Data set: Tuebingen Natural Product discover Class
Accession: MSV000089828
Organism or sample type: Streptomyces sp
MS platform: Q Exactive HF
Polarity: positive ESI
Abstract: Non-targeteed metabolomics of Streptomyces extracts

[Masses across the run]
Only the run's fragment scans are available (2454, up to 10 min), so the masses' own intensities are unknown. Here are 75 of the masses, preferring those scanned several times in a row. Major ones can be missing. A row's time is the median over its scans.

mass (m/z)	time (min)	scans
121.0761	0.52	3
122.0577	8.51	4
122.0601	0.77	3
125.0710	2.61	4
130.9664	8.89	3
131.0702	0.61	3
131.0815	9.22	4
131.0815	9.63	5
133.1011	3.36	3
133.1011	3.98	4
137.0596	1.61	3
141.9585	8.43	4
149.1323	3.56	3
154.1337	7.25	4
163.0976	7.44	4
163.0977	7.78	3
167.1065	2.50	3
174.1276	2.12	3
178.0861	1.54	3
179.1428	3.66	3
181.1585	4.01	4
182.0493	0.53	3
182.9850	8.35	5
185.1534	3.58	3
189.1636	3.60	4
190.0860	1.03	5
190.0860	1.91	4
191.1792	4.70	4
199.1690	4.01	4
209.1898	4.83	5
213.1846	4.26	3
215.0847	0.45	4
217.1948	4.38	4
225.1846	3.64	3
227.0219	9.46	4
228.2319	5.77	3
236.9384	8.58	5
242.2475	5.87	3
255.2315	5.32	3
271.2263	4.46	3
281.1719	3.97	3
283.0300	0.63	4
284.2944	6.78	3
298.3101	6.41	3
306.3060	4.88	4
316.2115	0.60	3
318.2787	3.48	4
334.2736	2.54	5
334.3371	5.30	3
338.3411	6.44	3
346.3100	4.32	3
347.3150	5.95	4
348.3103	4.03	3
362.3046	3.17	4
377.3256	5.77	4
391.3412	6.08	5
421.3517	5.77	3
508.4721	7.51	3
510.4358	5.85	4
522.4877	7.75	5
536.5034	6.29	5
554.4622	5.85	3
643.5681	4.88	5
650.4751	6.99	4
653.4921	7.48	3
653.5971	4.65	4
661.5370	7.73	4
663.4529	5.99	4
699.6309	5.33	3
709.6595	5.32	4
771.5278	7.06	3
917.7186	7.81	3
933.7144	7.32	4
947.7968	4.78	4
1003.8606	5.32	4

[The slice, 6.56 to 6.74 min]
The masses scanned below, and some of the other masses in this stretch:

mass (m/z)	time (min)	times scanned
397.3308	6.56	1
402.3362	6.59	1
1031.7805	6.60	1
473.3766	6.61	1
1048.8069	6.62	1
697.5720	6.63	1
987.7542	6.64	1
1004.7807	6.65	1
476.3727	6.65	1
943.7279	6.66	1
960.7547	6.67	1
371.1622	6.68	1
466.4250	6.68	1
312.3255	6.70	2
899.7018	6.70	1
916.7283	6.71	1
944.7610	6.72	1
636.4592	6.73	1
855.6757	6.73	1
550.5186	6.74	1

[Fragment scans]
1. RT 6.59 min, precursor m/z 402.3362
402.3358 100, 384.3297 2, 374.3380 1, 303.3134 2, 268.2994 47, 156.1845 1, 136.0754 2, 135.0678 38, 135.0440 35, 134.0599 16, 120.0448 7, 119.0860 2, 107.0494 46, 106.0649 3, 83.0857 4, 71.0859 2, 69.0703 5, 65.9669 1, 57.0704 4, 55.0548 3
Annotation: C26H44NO2+; most likely C26H43NO2 as [M+H]+. No structure assigned.
Structure candidates for C26H43NO2 [M+H]+, most likely first:
CCCCCCCCC=CCCCCCCCCNC(=O)Cc1ccccc1O (in silico): 0.13
2-(4-hydroxyphenyl)-N-[(Z)-octadec-9-enyl]acetamide, CCCCCCCCC=CCCCCCCCCNC(=O)Cc1ccc(O)cc1: 0.08
other: 0.79
Assigned peaks:
402.3358 = C26H44NO2+ (precursor)
268.2994 = C18H38N+
136.0754 = C8H10NO+
135.0678 = C8H9NO+•
135.0440 = C8H7O2+
134.0599 = C8H8NO+
120.0448 = C7H6NO+
119.0860 = C9H11+
107.0494 = C7H7O+
106.0649 = C7H8N+
83.0857 = C6H11+
71.0859 = C5H11+
69.0703 = C5H9+
57.0704 = C4H9+
55.0548 = C4H7+

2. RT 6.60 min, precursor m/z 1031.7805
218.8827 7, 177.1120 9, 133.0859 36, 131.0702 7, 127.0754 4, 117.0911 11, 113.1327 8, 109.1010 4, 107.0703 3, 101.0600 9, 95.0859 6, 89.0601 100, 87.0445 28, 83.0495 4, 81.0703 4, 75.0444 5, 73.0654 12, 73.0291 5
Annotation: Fragments with one fitting formula: 133.0859 C6H13O3+, 131.0702 C6H11O3+, 117.0911 C6H13O2+, 113.1327 C8H17+, 101.0600 C5H9O2+, 95.0859 C7H11+, 89.0601 C4H9O2+, 87.0445 C4H7O2+, 75.0444 C3H7O2+, 73.0654 C4H9O+.

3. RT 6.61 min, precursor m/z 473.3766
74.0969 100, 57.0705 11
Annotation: Fragments with one fitting formula: 74.0969 C4H12N+. Ranked ion formulas (unconfirmed): C26H53N2O3S+, score 0.28.

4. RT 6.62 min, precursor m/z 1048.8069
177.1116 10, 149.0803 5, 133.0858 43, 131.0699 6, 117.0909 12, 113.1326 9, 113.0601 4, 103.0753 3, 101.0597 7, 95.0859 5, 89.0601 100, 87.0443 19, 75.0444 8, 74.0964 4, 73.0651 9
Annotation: Fragments with one fitting formula: 133.0858 C6H13O3+, 117.0909 C6H13O2+, 113.1326 C8H17+, 101.0597 C5H9O2+, 89.0601 C4H9O2+, 87.0443 C4H7O2+, 75.0444 C3H7O2+, 73.0651 C4H9O+.

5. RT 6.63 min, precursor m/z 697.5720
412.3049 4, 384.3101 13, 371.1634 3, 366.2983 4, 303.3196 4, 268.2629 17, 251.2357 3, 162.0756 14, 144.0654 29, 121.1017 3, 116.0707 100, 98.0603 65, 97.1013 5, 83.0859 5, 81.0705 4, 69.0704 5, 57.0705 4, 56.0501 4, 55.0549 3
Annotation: Tentatively CC(C)CCCCCCCCCCCC(O)CC(=O)NC(CCCC(=O)O)C(=O)OC(CCCCCCCCCCCC(C)C)CC(N)=O or a related isomer (C40H76N2O7, [M+H]+).
Structure candidates for C40H76N2O7 [M+H]+, most likely first:
CC(C)CCCCCCCCCCCC(O)CC(=O)NC(CCCC(=O)O)C(=O)OC(CCCCCCCCCCCC(C)C)CC(N)=O: 0.18
CCCCCCCCCCCCCC(COC(=O)C(CCCC(=O)O)NC(=O)CC(CO)CCCCCCCCCCCCC)CC(N)=O: 0.03
other: 0.79
Assigned peaks:
162.0756 = C6H12NO4+
144.0654 = C6H10NO3+
116.0707 = C5H10NO2+
98.0603 = C5H8NO+
97.1013 = C7H13+
83.0859 = C6H11+
69.0704 = C5H9+
57.0705 = C4H9+
56.0501 = C3H6N+

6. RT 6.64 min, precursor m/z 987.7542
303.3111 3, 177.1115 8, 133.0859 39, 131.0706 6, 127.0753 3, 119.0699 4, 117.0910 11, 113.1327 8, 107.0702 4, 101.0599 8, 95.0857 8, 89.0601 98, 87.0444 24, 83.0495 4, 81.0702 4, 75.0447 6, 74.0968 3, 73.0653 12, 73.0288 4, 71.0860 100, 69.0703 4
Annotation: Fragments with one fitting formula: 133.0859 C6H13O3+, 131.0706 C6H11O3+, 117.0910 C6H13O2+, 113.1327 C8H17+, 101.0599 C5H9O2+, 95.0857 C7H11+, 89.0601 C4H9O2+, 87.0444 C4H7O2+, 75.0447 C3H7O2+, 73.0653 C4H9O+, 71.0860 C5H11+.

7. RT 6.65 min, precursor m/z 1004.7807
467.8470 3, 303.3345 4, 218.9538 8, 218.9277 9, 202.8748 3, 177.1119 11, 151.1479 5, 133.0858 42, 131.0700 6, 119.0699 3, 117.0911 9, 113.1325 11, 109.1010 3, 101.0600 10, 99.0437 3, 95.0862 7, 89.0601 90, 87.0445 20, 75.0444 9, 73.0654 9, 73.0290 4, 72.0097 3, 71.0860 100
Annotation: Fragments with one fitting formula: 133.0858 C6H13O3+, 117.0911 C6H13O2+, 113.1325 C8H17+, 101.0600 C5H9O2+, 95.0862 C7H11+, 89.0601 C4H9O2+, 87.0445 C4H7O2+, 75.0444 C3H7O2+, 71.0860 C5H11+.

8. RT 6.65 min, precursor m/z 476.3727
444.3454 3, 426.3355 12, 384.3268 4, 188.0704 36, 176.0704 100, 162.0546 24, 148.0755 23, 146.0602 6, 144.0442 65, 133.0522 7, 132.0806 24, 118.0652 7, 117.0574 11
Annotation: Fragments with one fitting formula: 144.0442 C9H6NO+, 132.0806 C9H10N+, 118.0652 C8H8N+.

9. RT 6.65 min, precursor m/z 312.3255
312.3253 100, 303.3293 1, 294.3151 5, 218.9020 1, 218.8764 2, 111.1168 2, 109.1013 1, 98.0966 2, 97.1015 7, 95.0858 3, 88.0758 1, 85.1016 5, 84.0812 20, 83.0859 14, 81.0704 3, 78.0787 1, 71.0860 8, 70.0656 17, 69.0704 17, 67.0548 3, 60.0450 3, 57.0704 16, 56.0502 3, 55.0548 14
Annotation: C20H42NO+; most likely C20H41NO as [M+H]+. No structure assigned.
Assigned peaks:
312.3253 = C20H42NO+ (precursor)
111.1168 = C8H15+
109.1013 = C8H13+
98.0966 = C6H12N+
97.1015 = C7H13+
95.0858 = C7H11+
88.0758 = C4H10NO+
85.1016 = C6H13+
84.0812 = C5H10N+
83.0859 = C6H11+
81.0704 = C6H9+
71.0860 = C5H11+
70.0656 = C4H8N+
69.0704 = C5H9+
67.0548 = C5H7+
60.0450 = C2H6NO+
57.0704 = C4H9+
56.0502 = C3H6N+
55.0548 = C4H7+

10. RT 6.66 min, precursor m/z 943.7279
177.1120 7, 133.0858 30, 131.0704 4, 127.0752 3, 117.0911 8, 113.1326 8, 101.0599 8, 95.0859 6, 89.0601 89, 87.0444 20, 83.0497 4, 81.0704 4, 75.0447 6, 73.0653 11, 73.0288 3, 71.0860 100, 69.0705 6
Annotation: Tentative composition C50H103O15+.
Assigned peaks:
177.1120 = C8H17O4+
133.0858 = C6H13O3+
117.0911 = C6H13O2+
113.1326 = C8H17+
101.0599 = C5H9O2+
95.0859 = C7H11+
89.0601 = C4H9O2+
87.0444 = C4H7O2+
81.0704 = C6H9+
75.0447 = C3H7O2+
73.0653 = C4H9O+
71.0860 = C5H11+
69.0705 = C5H9+

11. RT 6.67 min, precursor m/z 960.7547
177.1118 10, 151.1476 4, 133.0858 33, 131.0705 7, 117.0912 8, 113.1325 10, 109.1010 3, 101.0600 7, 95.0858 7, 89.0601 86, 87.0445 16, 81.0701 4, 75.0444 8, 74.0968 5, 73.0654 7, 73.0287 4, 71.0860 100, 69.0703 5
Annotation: Tentative composition C50H106NO15+.
Assigned peaks:
177.1118 = C8H17O4+
133.0858 = C6H13O3+
131.0705 = C6H11O3+
117.0912 = C6H13O2+
113.1325 = C8H17+
101.0600 = C5H9O2+
95.0858 = C7H11+
89.0601 = C4H9O2+
87.0445 = C4H7O2+
75.0444 = C3H7O2+
73.0654 = C4H9O+
71.0860 = C5H11+
69.0703 = C5H9+

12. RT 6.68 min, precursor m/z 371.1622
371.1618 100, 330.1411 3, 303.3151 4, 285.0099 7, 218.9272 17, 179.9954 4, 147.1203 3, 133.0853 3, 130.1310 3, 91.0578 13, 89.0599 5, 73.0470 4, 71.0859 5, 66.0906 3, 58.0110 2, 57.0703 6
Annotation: Fragments with one fitting formula: 89.0599 C4H9O2+, 71.0859 C5H11+, 57.0703 C4H9+.

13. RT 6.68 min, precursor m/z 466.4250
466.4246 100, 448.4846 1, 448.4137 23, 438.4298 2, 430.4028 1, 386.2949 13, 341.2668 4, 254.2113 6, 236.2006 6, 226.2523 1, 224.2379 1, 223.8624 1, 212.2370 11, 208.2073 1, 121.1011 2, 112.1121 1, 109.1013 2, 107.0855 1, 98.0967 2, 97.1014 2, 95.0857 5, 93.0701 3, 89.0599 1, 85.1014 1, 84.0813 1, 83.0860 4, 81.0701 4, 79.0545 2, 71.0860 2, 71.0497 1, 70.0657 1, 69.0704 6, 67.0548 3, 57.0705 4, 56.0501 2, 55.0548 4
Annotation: Tentative composition C29H56NO3+.
Assigned peaks:
466.4246 = C29H56NO3+ (precursor)
254.2113 = C15H28NO2+
236.2006 = C15H26NO+
212.2370 = C14H30N+
121.1011 = C9H13+
112.1121 = C7H14N+
109.1013 = C8H13+
107.0855 = C8H11+
98.0967 = C6H12N+
97.1014 = C7H13+
95.0857 = C7H11+
93.0701 = C7H9+
85.1014 = C6H13+
84.0813 = C5H10N+
83.0860 = C6H11+
81.0701 = C6H9+
79.0545 = C6H7+
71.0860 = C5H11+
71.0497 = C4H7O+
70.0657 = C4H8N+
69.0704 = C5H9+
67.0548 = C5H7+
57.0705 = C4H9+
56.0501 = C3H6N+
55.0548 = C4H7+

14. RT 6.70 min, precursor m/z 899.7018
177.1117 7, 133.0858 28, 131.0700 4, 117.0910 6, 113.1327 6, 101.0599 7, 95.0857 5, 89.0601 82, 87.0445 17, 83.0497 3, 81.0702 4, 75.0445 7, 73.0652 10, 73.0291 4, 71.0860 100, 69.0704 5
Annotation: Fragments with one fitting formula: 133.0858 C6H13O3+, 117.0910 C6H13O2+, 113.1327 C8H17+, 101.0599 C5H9O2+, 95.0857 C7H11+, 89.0601 C4H9O2+, 87.0445 C4H7O2+, 75.0445 C3H7O2+, 73.0652 C4H9O+, 71.0860 C5H11+, 69.0704 C5H9+.

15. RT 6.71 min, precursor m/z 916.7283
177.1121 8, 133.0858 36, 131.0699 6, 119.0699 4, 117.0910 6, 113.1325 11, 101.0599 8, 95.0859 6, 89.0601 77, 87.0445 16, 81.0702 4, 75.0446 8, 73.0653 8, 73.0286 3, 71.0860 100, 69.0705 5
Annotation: Fragments with one fitting formula: 133.0858 C6H13O3+, 117.0910 C6H13O2+, 113.1325 C8H17+, 101.0599 C5H9O2+, 95.0859 C7H11+, 89.0601 C4H9O2+, 87.0445 C4H7O2+, 75.0446 C3H7O2+, 73.0653 C4H9O+, 71.0860 C5H11+, 69.0705 C5H9+.

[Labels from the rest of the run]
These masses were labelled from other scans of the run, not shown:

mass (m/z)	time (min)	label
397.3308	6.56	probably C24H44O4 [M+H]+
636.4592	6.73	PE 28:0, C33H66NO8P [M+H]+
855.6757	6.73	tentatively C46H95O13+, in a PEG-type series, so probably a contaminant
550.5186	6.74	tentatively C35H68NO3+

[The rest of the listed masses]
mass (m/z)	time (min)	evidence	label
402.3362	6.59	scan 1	probably C26H43NO2 [M+H]+
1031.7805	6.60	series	probably an ethoxylated polymer, one of a series with steps of C2H4O
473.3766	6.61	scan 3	unassigned
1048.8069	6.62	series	probably an ethoxylated polymer, one of a series with steps of C2H4O
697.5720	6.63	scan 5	tentatively CC(C)CCCCCCCCCCCC(O)CC(=O)NC(CCCC(=O)O)C(=O)OC(CCCCCCCCCCCC(C)C)CC(N)=O or an isomer, C40H76N2O7 [M+H]+
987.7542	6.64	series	probably an ethoxylated polymer, one of a series with steps of C2H4O
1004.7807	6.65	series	probably an ethoxylated polymer, one of a series with steps of C2H4O
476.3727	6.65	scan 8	unassigned
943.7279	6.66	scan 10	tentatively C50H103O15+, in a PEG-type series, so probably a contaminant
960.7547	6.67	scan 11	tentatively C50H106NO15+, in a PEG-type series, so probably a contaminant
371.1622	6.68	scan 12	unassigned
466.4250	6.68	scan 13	tentatively C29H56NO3+
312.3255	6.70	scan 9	probably C20H41NO [M+H]+
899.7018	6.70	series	probably an ethoxylated polymer, one of a series with steps of C2H4O
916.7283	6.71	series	probably an ethoxylated polymer, one of a series with steps of C2H4O
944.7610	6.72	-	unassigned